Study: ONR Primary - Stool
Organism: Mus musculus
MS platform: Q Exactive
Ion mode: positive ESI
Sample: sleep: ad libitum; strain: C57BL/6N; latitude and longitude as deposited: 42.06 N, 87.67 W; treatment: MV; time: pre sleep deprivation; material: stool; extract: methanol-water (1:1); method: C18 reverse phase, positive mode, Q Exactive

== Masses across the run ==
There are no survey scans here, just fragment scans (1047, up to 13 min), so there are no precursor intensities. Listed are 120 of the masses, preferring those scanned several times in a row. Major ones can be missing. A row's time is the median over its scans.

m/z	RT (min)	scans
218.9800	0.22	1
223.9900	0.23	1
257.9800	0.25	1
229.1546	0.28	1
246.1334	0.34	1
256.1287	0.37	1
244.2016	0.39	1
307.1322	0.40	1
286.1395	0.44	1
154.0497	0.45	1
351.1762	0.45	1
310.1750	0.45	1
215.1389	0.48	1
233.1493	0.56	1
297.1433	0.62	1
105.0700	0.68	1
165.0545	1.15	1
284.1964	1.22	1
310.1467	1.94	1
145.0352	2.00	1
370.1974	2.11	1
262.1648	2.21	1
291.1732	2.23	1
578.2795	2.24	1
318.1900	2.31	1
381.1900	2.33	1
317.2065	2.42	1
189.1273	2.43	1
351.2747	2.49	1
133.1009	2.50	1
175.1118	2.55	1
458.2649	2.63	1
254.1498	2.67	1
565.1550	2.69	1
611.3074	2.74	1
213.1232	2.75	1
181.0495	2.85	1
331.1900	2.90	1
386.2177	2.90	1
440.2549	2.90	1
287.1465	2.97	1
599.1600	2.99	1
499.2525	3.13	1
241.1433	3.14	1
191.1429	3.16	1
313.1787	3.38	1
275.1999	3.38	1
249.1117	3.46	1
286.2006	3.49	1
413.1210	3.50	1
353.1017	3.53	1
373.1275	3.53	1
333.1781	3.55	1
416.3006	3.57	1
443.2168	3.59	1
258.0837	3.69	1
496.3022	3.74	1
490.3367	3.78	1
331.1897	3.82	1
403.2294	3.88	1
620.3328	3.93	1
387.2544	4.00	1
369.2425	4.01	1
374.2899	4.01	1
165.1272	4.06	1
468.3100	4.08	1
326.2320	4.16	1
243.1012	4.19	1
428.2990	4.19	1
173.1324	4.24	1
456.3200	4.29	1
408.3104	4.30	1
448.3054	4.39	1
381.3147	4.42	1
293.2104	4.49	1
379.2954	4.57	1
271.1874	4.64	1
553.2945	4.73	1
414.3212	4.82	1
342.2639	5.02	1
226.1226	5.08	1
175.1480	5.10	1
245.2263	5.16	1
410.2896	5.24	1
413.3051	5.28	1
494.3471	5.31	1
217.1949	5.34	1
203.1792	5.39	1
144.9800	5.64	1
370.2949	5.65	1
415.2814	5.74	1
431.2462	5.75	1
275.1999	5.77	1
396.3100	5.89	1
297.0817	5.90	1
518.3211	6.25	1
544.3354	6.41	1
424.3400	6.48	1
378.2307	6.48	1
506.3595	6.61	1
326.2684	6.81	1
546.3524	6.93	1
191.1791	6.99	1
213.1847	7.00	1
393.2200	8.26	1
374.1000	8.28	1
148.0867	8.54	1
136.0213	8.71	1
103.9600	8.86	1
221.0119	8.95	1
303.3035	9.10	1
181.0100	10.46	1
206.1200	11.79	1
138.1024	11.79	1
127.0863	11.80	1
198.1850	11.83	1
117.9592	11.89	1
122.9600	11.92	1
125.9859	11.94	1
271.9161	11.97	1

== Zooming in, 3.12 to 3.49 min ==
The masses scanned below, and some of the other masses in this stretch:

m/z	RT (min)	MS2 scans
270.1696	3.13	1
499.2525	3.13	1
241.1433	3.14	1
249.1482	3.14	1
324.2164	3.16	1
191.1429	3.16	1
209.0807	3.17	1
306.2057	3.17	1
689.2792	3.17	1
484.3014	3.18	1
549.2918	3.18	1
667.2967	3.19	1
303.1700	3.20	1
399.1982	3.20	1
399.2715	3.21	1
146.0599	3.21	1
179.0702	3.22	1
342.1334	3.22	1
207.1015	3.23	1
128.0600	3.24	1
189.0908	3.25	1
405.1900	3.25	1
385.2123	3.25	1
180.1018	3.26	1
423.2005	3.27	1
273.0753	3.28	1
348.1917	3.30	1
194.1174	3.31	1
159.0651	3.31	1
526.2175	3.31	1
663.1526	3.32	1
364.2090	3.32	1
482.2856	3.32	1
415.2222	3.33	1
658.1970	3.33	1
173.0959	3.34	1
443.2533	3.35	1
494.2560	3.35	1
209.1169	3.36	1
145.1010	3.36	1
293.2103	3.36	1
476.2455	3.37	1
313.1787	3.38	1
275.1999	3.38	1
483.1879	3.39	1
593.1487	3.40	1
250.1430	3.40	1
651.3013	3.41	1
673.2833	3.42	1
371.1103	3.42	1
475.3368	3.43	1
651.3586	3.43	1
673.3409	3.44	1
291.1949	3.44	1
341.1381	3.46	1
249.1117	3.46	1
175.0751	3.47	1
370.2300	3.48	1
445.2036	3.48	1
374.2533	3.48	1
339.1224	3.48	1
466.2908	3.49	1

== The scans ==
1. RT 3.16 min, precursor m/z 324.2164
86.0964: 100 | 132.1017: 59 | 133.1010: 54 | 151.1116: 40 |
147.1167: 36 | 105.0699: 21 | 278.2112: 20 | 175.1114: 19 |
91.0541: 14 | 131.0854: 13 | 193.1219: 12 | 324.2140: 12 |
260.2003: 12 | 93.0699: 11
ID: Putatively JA-L-Ile (C18H29NO4, [M+H]+): C(C=CCC)C1C(=O)CCC1CC(=O)NC(C(=O)O)C(C)CC Isomers are not excluded. Belongs to Organic acids and derivatives / Carboxylic acids and derivatives.
Assigned peaks:
  86.0964 C5H12N+
  91.0541 C7H7+
  93.0699 C7H9+
  105.0699 C8H9+
  131.0854 C10H11+
  132.1017 C6H14NO2+
  133.1010 C10H13+
  147.1167 C11H15+
  151.1116 C10H15O+
  175.1114 C12H15O+
  193.1219 C12H17O2+
  260.2003 C17H26NO+ loss of CH2O2 + H2O
  278.2112 C17H28NO2+ loss of CH2O2
  324.2140 precursor

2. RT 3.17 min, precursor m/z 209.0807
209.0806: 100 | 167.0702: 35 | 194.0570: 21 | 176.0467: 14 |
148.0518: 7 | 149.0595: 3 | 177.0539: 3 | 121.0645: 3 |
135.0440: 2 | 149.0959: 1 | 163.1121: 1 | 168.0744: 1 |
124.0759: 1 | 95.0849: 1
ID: The ion is C11H13O4+. (p = 1.00).
Assigned peaks:
  121.0645 C8H9O+ loss of C3H4O3
  135.0440 C8H7O2+ loss of C3H6O2
  148.0518 C9H8O2+•
  149.0595 C9H9O2+ loss of C2H4O2
  167.0702 C9H11O3+ loss of C2H2O
  176.0467 C10H8O3+•
  177.0539 C10H9O3+ loss of CH4O
  194.0570 C10H10O4+•
  209.0806 precursor

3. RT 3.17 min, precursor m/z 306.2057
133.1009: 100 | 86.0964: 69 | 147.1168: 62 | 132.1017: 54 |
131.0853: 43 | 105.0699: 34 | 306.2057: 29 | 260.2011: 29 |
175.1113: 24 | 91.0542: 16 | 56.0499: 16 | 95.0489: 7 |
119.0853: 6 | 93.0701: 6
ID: Appears at about the same time as scan 1, and together they fit one molecule, C18H29NO4, as [M+H]+ there and [M+H-H2O]+ here. So this ion is probably C18H28NO3+.
Assigned peaks:
  56.0499 C3H6N+
  86.0964 C5H12N+
  91.0542 C7H7+
  93.0701 C7H9+
  95.0489 C6H7O+
  105.0699 C8H9+
  119.0853 C9H11+
  131.0853 C10H11+
  132.1017 C6H14NO2+
  133.1009 C10H13+
  147.1168 C11H15+
  175.1113 C12H15O+
  260.2011 C17H26NO+ loss of CH2O2
  306.2057 precursor

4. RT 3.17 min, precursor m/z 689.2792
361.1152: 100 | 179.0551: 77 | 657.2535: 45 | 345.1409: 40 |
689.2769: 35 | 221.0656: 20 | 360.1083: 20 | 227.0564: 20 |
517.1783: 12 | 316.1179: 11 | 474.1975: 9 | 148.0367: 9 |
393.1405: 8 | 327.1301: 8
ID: Best ion formula, uncertain: C34H42N4NaO10+. (p = 0.59).
Candidates for C34H42N4O10 [M+Na]+, with the chance of each:
  COC(=O)C1C(=O)c2c([nH]c(CC3NC(=O)C(C)=C3CCO)c2C)C1c1[nH]c(CC2NC(=O)C(C(O)CO)=C2C)c(C)c1CCC(=O)O (in silico) (14%)
  other (86%)
Assigned peaks:
  148.0367 C6H7NNaO2+
  179.0551 C6H11O6+
  221.0656 C8H13O7+
  227.0564 C11H7N4O2+
  316.1179 C17H18NO5+
  327.1301 C13H19N4O6+
  360.1083 C18H18NO7+
  517.1783 C23H30N2NaO10+
  657.2535 C33H38N4NaO9+ loss of CH4O
  689.2769 precursor

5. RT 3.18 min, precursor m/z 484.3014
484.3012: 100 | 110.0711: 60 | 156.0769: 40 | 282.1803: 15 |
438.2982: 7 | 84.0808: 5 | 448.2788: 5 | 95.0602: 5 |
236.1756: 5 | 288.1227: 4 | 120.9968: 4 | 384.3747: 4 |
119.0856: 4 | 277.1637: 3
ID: Best ion formula, uncertain: C24H42N3O7+. (p = 0.62).
Assigned peaks:
  84.0808 C5H10N+
  95.0602 C5H7N2+
  110.0711 C5H8N3+
  119.0856 C9H11+
  156.0769 C6H10N3O2+
  236.1756 C13H22N3O+
  277.1637 C13H25O6+
  282.1803 C14H24N3O3+
  448.2788 C24H38N3O5+ loss of 2 H2O
  484.3012 precursor

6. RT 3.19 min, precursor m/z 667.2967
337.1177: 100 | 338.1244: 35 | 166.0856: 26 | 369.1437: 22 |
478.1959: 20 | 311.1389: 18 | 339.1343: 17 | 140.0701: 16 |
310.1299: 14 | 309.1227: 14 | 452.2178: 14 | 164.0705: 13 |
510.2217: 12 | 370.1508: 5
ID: Best ion formula, uncertain: C34H43N4O10+. (p = 0.72).
Assigned peaks:
  140.0701 C7H10NO2+
  164.0705 C9H10NO2+
  166.0856 C9H12NO2+
  309.1227 C18H17N2O3+
  310.1299 C18H18N2O3+•
  311.1389 C18H19N2O3+
  337.1177 C19H17N2O4+
  339.1343 C19H19N2O4+
  369.1437 C20H21N2O5+
  452.2178 C25H30N3O5+
  478.1959 C26H28N3O6+
  510.2217 C27H32N3O7+

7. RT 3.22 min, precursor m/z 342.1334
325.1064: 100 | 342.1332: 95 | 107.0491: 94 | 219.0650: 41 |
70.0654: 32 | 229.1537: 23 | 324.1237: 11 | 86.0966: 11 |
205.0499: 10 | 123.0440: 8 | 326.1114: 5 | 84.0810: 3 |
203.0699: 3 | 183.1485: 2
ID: The ion is C19H20NO5+. (p = 0.93).
Assigned peaks:
  70.0654 C4H8N+
  86.0966 C5H12N+
  107.0491 C7H7O+
  123.0440 C7H7O2+
  205.0499 C11H9O4+
  219.0650 C12H11O4+
  324.1237 C19H18NO4+ loss of H2O
  325.1064 C19H17O5+ loss of NH3
  342.1332 precursor

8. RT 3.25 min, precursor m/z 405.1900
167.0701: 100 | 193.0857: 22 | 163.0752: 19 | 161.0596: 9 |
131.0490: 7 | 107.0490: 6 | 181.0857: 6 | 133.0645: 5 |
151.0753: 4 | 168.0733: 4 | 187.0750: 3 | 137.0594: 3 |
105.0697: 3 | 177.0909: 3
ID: The ion is C22H29O7+. (p = 1.00).
Assigned peaks:
  107.0490 C7H7O+
  131.0490 C9H7O+
  133.0645 C9H9O+
  161.0596 C10H9O2+
  163.0752 C10H11O2+
  167.0701 C9H11O3+
  181.0857 C10H13O3+
  193.0857 C11H13O3+

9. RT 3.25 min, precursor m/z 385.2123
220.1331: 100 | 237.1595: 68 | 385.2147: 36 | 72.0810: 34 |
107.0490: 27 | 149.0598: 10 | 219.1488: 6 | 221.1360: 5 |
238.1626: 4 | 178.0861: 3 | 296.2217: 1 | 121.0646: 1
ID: The ion is C22H29N2O4+. (p = 0.98).
Assigned peaks:
  72.0810 C4H10N+
  107.0490 C7H7O+
  149.0598 C9H9O2+
  219.1488 C13H19N2O+
  220.1331 C13H18NO2+
  237.1595 C13H21N2O2+
  385.2147 precursor

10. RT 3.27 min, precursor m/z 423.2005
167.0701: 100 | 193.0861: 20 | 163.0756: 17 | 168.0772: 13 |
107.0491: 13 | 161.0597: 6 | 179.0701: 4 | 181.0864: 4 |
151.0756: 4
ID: [M+H]+ of C22H30O8; best candidate, uncertain: 5,5'-Dimethoxysecoisolariciresinol, COc1cc(CC(CO)C(CO)Cc2cc(OC)c(O)c(OC)c2)cc(OC)c1O. (p = 0.53). Class: Dibenzylbutane lignans.
Candidates for C22H30O8 [M+H]+, with the chance of each:
  5,5'-Dimethoxysecoisolariciresinol, COc1cc(CC(CO)C(CO)Cc2cc(OC)c(O)c(OC)c2)cc(OC)c1O (53%)
  COc1cc(CC(O)C(O)CC(O)CCc2cc(OC)c(O)c(OC)c2)ccc1O (4%)
  other (43%)
Assigned peaks:
  107.0491 C7H7O+
  161.0597 C10H9O2+
  163.0756 C10H11O2+
  167.0701 C9H11O3+
  168.0772 C9H12O3+•
  179.0701 C10H11O3+
  193.0861 C11H13O3+

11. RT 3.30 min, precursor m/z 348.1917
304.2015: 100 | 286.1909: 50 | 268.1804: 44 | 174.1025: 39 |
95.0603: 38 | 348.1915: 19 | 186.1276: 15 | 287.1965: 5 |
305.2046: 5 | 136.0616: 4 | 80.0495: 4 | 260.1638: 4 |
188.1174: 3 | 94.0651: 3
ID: Formula candidates: C18H26N3O4+, score 0.40. Mass differences fit CO2 to 304.2015. Low-mass fragments fit 174.1025 C10H12N3+, 95.0603 C5H7N2+.

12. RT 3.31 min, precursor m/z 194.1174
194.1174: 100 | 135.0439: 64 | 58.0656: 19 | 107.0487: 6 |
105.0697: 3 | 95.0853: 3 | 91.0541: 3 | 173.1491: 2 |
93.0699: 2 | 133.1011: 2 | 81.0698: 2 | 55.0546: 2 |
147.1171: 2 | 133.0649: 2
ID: Tentatively (4-carboxyphenyl)methyl-trimethylazanium, C[N+](C)(C)Cc1ccc(C(=O)O)cc1 or a related isomer (C11H16NO2, [M]+). (p = 0.52).
Candidates for C11H16NO2 [M]+, with the chance of each:
  (4-carboxyphenyl)methyl-trimethylazanium, C[N+](C)(C)Cc1ccc(C(=O)O)cc1 (48%)
  (3-carboxyphenyl)methyl-trimethylazanium, C[N+](C)(C)Cc1cccc(C(=O)O)c1 (6%)
  other (46%)
Assigned peaks:
  58.0656 C3H8N+
  91.0541 C7H7+
  95.0853 C7H11+ loss of C4H5NO2
  105.0697 C8H9+ loss of C3H7NO2
  107.0487 C7H7O+ loss of C4H9NO
  135.0439 C8H7O2+ loss of C3H9N
  194.1174 precursor

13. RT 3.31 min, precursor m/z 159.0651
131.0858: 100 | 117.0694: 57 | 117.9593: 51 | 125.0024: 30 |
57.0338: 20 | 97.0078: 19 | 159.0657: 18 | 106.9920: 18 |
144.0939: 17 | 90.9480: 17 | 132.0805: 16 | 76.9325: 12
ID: Best ion formula, uncertain: C7H11O4+. This scan alone may not settle the call.

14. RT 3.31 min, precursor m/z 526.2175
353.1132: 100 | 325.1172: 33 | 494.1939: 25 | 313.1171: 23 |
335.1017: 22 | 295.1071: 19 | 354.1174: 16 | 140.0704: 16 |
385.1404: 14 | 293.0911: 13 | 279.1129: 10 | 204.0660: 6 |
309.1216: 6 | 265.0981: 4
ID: Best ion formula, uncertain: C27H32N3O8+. (p = 0.66).
Assigned peaks:
  140.0704 C7H10NO2+
  204.0660 C11H10NO3+
  279.1129 C17H15N2O2+
  293.0911 C17H13N2O3+
  295.1071 C17H15N2O3+
  313.1171 C17H17N2O4+
  325.1172 C18H17N2O4+
  335.1017 C19H15N2O4+
  353.1132 C19H17N2O5+
  385.1404 C20H21N2O6+

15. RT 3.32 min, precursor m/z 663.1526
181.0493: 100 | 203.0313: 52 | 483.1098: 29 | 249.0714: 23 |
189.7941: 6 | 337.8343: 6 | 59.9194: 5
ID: C28H32NaO17+; most likely C28H32O17 as [M+Na]+. No structure assigned. (p = 0.93). Class: Tannins.
Assigned peaks:
  181.0493 C9H9O4+
  203.0313 C9H8NaO4+
  483.1098 C19H24NaO13+

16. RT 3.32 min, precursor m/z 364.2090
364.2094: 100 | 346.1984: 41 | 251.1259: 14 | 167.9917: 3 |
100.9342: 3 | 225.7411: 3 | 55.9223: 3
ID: Best ion formula, uncertain: C18H31NNaO5+. (p = 0.76).
Assigned peaks:
  251.1259 C12H20NaO4+
  346.1984 C18H29NNaO4+ loss of H2O
  364.2094 precursor

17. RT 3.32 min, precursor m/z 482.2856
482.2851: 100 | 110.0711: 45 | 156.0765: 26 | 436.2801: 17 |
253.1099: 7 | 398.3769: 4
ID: C24H40N3O7+; most likely C24H39N3O7 as [M+H]+. No structure assigned. (p = 0.78). Class: Carboxylic acids and derivatives.
Assigned peaks:
  110.0711 C5H8N3+
  156.0765 C6H10N3O2+
  253.1099 C16H15NO2+•
  436.2801 C23H38N3O5+ loss of CH2O2
  482.2851 precursor

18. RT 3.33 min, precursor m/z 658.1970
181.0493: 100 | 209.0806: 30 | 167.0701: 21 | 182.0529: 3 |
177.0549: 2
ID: Elutes with scan 15, and the two masses fit one molecule, C28H32O17, as [M+Na]+ there and [M+NH4]+ here. That would make the ion C28H36NO17+.
Assigned peaks:
  167.0701 C9H11O3+
  181.0493 C9H9O4+
  209.0806 C11H13O4+

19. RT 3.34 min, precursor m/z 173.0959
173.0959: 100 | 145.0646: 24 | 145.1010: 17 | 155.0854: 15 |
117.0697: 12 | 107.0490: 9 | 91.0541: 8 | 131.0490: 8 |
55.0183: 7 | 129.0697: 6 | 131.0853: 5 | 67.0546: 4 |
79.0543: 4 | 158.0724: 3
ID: The ion is C12H13O+. (p = 1.00).
Assigned peaks:
  55.0183 C3H3O+
  67.0546 C5H7+
  79.0543 C6H7+ loss of C6H6O
  91.0541 C7H7+ loss of C5H6O
  107.0490 C7H7O+ loss of C5H6
  117.0697 C9H9+ loss of C3H4O
  129.0697 C10H9+ loss of C2H4O
  131.0490 C9H7O+ loss of C3H6
  131.0853 C10H11+ loss of C2H2O
  145.0646 C10H9O+ loss of C2H4
  145.1010 C11H13+ loss of CO
  155.0854 C12H11+ loss of H2O
  158.0724 C11H10O+•
  173.0959 precursor

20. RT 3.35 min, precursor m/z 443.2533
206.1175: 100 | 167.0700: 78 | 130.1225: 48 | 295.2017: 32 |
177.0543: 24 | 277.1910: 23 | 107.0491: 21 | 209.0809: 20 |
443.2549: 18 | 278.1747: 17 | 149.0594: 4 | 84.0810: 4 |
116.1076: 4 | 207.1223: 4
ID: C25H35N2O5+; most likely C25H34N2O5 as [M+H]+. No structure assigned. (p = 0.78).
Candidates for C25H34N2O5 [M+H]+, with the chance of each:
  O=C(CCc1ccc(O)cc1)NCCCN(CCCCO)C(=O)CCc1ccc(O)cc1 (in silico) (18%)
  other (82%)
Assigned peaks:
  84.0810 C5H10N+
  107.0491 C7H7O+
  116.1076 C6H14NO+
  130.1225 C7H16NO+
  149.0594 C9H9O2+
  167.0700 C9H11O3+
  177.0543 C10H9O3+
  206.1175 C12H16NO2+
  209.0809 C11H13O4+
  277.1910 C16H25N2O2+
  278.1747 C16H24NO3+
  295.2017 C16H27N2O3+
  443.2549 precursor

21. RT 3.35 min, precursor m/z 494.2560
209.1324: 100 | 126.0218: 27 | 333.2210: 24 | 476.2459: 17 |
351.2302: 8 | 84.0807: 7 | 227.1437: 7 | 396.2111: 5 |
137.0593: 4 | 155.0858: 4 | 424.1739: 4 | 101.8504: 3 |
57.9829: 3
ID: The ion is C26H40NO6S+. (p = 0.96). Class: Steroids and steroid derivatives.
Assigned peaks:
  84.0807 C5H10N+
  126.0218 C2H8NO3S+
  137.0593 C8H9O2+
  209.1324 C16H17+
  227.1437 C16H19O+
  333.2210 C24H29O+
  476.2459 C26H38NO5S+ loss of H2O

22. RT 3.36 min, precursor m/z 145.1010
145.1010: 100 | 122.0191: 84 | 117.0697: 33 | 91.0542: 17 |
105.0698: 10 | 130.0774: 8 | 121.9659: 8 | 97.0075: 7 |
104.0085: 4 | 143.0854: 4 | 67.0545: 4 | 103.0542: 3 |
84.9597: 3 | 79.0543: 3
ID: The ion is C11H13+.

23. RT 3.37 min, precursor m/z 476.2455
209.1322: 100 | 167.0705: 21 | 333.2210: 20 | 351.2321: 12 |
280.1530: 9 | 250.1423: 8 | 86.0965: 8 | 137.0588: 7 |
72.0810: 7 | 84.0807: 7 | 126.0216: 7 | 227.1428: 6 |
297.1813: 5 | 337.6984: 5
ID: The ion is C26H38NO5S+. Another ion of the same compound would help confirm this. (p = 0.93).
Assigned peaks:
  72.0810 C4H10N+
  84.0807 C5H10N+
  86.0965 C5H12N+
  126.0216 C2H8NO3S+
  137.0588 C8H9O2+
  167.0705 C9H11O3+
  209.1322 C16H17+
  227.1428 C16H19O+
  333.2210 C24H29O+
  351.2321 C24H31O2+

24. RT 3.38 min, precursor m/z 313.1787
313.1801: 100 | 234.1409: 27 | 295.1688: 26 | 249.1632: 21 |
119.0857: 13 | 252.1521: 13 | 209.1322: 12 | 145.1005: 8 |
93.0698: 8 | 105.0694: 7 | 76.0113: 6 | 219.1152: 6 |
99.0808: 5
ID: Best ion formula, uncertain: C20H25O3+. (p = 0.65).
Candidates for C20H24O3 [M+H]+, with the chance of each:
  6beta-Spiro[androsta-1,4-diene-6,2'-oxiran]-3,17-dione, CC12C=CC(=O)C=C1C1(CO1)CC1C2CCC2(C)C(=O)CCC12 (12%)
  other (88%)
Assigned peaks:
  93.0698 C7H9+
  99.0808 C6H11O+
  105.0694 C8H9+
  119.0857 C9H11+
  145.1005 C11H13+
  209.1322 C16H17+
  234.1409 C18H18+•
  249.1632 C19H21+ loss of CH2O2 + H2O
  295.1688 C20H23O2+ loss of H2O
  313.1801 precursor

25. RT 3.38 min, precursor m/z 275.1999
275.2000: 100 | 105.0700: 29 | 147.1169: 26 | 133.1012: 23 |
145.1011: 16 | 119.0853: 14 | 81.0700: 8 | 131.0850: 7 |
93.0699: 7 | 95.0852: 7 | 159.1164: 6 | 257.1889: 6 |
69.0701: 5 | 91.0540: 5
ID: The ion is C18H27O2+. (p = 1.00). Class: Fatty Acyls.
Assigned peaks:
  69.0701 C5H9+
  81.0700 C6H9+
  91.0540 C7H7+
  93.0699 C7H9+
  95.0852 C7H11+
  105.0700 C8H9+
  119.0853 C9H11+
  131.0850 C10H11+
  133.1012 C10H13+
  145.1011 C11H13+
  147.1169 C11H15+
  159.1164 C12H15+
  257.1889 C18H25O+ loss of H2O
  275.2000 precursor

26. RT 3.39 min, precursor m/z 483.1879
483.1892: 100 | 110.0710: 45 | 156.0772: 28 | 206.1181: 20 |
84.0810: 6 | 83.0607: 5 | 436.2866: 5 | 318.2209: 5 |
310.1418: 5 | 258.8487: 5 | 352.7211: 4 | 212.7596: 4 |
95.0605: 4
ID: Formula candidates: C25H31N4O2S2+, score 0.19. Low-mass fragments fit 156.0772 C6H10N3O2+, 110.0710 C5H8N3+, 95.0605 C5H7N2+, 84.0810 C5H10N+, 83.0607 C4H7N2+.

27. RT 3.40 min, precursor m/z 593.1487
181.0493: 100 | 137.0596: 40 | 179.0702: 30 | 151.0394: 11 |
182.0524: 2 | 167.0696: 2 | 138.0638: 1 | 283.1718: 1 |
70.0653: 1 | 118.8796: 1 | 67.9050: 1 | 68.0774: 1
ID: Best ion formula, uncertain: C27H29O15+. (p = 0.53).
Assigned peaks:
  137.0596 C8H9O2+
  151.0394 C8H7O3+
  179.0702 C10H11O3+
  181.0493 C9H9O4+

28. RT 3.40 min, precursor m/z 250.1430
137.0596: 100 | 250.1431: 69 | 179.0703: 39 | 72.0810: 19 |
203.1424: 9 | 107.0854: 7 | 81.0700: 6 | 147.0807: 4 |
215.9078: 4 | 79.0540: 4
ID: The ion is C14H20NO3+. (p = 0.99). Class: Phenols.
Assigned peaks:
  72.0810 C4H10N+
  81.0700 C6H9+
  107.0854 C8H11+
  137.0596 C8H9O2+
  147.0807 C10H11O+
  179.0703 C10H11O3+ loss of C4H9N
  250.1431 precursor

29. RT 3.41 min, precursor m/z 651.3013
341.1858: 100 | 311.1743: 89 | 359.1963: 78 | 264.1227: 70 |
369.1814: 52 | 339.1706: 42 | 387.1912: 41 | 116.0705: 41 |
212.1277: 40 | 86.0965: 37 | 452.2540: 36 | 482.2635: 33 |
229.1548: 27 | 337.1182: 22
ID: C34H43N4O9+; most likely C34H42N4O9 as [M+H]+. No structure assigned. This scan alone may not settle the call. (p = 0.82).
Assigned peaks:
  86.0965 C5H12N+
  116.0705 C5H10NO2+
  212.1277 C11H18NO3+
  229.1548 C11H21N2O3+
  264.1227 C14H18NO4+
  311.1743 C19H23N2O2+
  337.1182 C19H17N2O4+
  339.1706 C20H23N2O3+
  341.1858 C20H25N2O3+
  359.1963 C20H27N2O4+
  369.1814 C21H25N2O4+
  387.1912 C21H27N2O5+
  452.2540 C26H34N3O4+
  482.2635 C27H36N3O5+

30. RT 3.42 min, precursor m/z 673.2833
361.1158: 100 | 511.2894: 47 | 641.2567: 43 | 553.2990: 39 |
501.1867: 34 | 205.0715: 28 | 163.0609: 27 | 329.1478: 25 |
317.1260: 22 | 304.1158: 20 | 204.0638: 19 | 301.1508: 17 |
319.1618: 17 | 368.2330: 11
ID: Appears at about the same time as scan 29, and the two masses fit one molecule, C34H42N4O9, as [M+H]+ there and [M+Na]+ here. That would make the ion C34H42N4NaO9+.
Candidates for C34H42N4O9 [M+Na]+, with the chance of each:
  COC(=O)C1C(=O)c2c([nH]c(CC3NC(=O)C(C)=C3CCO)c2C)C1c1[nH]c(CC2NC(=O)C(CCO)=C2C)c(C)c1CCC(=O)O (in silico) (10%)
  other (90%)
Assigned peaks:
  204.0638 C9H11NNaO3+
  301.1508 C12H21N4O5+
  304.1158 C14H19NNaO5+
  317.1260 C18H18N2NaO2+
  329.1478 C16H22N2NaO4+
  361.1158 C19H18N2NaO4+
  368.2330 C22H30N3O2+
  641.2567 C33H38N4NaO8+ loss of CH4O

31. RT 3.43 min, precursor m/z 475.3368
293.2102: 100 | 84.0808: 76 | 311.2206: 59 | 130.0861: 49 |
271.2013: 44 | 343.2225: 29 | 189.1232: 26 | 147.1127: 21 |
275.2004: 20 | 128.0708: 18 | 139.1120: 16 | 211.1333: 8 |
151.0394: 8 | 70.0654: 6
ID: Best ion formula, uncertain: C24H47N2O7+. (p = 0.59).
Assigned peaks:
  70.0654 C4H8N+
  84.0808 C5H10N+
  128.0708 C6H10NO2+
  130.0861 C6H12NO2+
  139.1120 C9H15O+
  147.1127 C6H15N2O2+
  151.0394 C8H7O3+
  189.1232 C8H17N2O3+
  211.1333 C12H19O3+
  271.2013 C14H27N2O3+
  311.2206 C18H31O4+
  343.2225 C17H31N2O5+

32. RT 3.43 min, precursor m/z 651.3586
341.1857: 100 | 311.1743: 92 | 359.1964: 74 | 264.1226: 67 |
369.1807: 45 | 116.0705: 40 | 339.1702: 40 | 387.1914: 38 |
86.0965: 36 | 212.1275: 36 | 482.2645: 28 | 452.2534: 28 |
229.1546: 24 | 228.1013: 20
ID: Best ion formula, uncertain: C32H51N4O10+. (p = 0.64).
Assigned peaks:
  86.0965 C5H12N+
  116.0705 C5H10NO2+
  212.1275 C11H18NO3+
  228.1013 C14H14NO2+
  229.1546 C11H21N2O3+
  264.1226 C14H18NO4+
  311.1743 C19H23N2O2+
  339.1702 C20H23N2O3+
  341.1857 C20H25N2O3+
  359.1964 C20H27N2O4+
  369.1807 C21H25N2O4+
  387.1914 C21H27N2O5+
  482.2645 C29H38O6+•

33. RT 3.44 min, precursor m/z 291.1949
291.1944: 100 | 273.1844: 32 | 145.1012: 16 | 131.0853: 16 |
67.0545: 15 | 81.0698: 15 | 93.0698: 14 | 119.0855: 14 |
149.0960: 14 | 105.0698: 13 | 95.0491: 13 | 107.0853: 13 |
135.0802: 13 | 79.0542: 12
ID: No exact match. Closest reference: FA 18:2;O3 ([M+H-2H2O]+ 293.2111), shifted by -2.0157 (-H2). (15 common, 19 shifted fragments) Ion formula C18H27O3+. Treat the relationship as a lead only.
Assigned peaks:
  67.0545 C5H7+
  79.0542 C6H7+
  81.0698 C6H9+
  93.0698 C7H9+
  95.0491 C6H7O+
  105.0698 C8H9+
  107.0853 C8H11+
  119.0855 C9H11+
  131.0853 C10H11+
  135.0802 C9H11O+
  145.1012 C11H13+
  149.0960 C10H13O+
  273.1844 C18H25O2+ loss of H2O
  291.1944 precursor

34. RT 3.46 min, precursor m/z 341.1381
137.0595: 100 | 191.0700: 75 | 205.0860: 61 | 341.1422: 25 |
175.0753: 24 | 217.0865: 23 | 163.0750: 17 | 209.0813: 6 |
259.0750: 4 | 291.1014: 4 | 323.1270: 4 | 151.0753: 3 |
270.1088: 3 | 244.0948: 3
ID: The ion is C20H21O5+. (p = 1.00).
Assigned peaks:
  137.0595 C8H9O2+
  163.0750 C10H11O2+
  175.0753 C11H11O2+
  191.0700 C11H11O3+
  205.0860 C12H13O3+
  209.0813 C11H13O4+
  217.0865 C13H13O3+
  259.0750 C18H11O2+
  291.1014 C19H15O3+
  341.1422 precursor

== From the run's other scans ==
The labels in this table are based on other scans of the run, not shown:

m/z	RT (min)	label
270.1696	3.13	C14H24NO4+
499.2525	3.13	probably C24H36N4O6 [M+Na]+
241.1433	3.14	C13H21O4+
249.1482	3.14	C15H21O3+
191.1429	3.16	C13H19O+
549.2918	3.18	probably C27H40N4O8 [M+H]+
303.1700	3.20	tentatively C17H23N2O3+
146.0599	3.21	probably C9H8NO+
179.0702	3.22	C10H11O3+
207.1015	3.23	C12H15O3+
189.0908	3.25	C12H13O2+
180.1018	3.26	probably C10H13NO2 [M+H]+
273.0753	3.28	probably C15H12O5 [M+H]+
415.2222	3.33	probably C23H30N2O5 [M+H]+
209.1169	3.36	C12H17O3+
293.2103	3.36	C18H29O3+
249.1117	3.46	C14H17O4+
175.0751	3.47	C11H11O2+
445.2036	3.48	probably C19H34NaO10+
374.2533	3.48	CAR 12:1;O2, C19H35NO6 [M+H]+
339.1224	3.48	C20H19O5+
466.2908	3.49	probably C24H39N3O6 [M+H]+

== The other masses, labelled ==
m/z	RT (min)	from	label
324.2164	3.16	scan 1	putatively JA-L-Ile or an isomer, C18H29NO4 [M+H]+
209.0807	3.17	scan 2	C11H13O4+
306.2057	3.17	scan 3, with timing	probably [M+H-H2O]+ of the molecule that gives 324.2164 (putatively JA-L-Ile or an isomer)
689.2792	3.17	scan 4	tentatively C34H42N4NaO10+
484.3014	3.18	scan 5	tentatively C24H42N3O7+
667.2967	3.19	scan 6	tentatively C34H43N4O10+
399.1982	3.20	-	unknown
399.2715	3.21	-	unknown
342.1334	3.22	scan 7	C19H20NO5+
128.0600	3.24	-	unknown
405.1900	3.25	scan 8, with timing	probably [M+H-H2O]+ of the molecule that gives 423.2005 (tentatively 5,5'-Dimethoxysecoisolariciresinol)
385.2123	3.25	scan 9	C22H29N2O4+
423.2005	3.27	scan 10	tentatively 5,5'-Dimethoxysecoisolariciresinol, C22H30O8 [M+H]+
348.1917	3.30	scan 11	unknown
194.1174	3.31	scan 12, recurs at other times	tentatively (4-carboxyphenyl)methyl-trimethylazanium or an isomer, C11H16NO2 [M]+, usually a lab contaminant (perhaps background, or a peak's tail)
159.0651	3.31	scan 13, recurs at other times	tentatively C7H11O4+ (perhaps background, or a peak's tail)
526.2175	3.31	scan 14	tentatively C27H32N3O8+
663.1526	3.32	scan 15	probably C28H32O17 [M+Na]+
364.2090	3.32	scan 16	tentatively C18H31NNaO5+
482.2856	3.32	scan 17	probably C24H39N3O7 [M+H]+
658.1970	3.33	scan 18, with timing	probably [M+NH4]+ of the molecule that gives 663.1526 (C28H32O17)
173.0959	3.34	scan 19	C12H13O+
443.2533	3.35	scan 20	probably C25H34N2O5 [M+H]+
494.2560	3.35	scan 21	C26H40NO6S+
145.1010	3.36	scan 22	probably C11H13+
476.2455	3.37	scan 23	probably C26H38NO5S+
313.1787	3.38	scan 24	tentatively C20H25O3+
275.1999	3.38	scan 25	C18H27O2+
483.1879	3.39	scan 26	unknown
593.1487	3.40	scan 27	tentatively C27H29O15+
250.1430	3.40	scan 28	C14H20NO3+
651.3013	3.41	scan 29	probably C34H42N4O9 [M+H]+
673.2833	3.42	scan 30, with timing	probably [M+Na]+ of the molecule that gives 651.3013 (C34H42N4O9)
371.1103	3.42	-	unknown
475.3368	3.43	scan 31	tentatively C24H47N2O7+
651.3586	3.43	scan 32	tentatively C32H51N4O10+
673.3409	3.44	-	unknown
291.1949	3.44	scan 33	C18H27O3+
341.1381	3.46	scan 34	C20H21O5+
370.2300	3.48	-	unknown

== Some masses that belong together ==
- At 3.16 min, 2 masses probably come from one molecule, putatively JA-L-Ile or an isomer (C18H29NO4): 324.2164 [M+H]+ and 306.2057 [M+H-H2O]+.
- At 3.27 min, 2 masses probably come from one molecule, tentatively 5,5'-Dimethoxysecoisolariciresinol (C22H30O8): 423.2005 [M+H]+ and 405.1900 [M+H-H2O]+.
- At 3.32 min, 2 masses probably come from one molecule, C28H32O17: 663.1526 [M+Na]+ and 658.1970 [M+NH4]+.
- At 3.41 min, 2 masses probably come from one molecule, C34H42N4O9: 651.3013 [M+H]+ and 673.2833 [M+Na]+.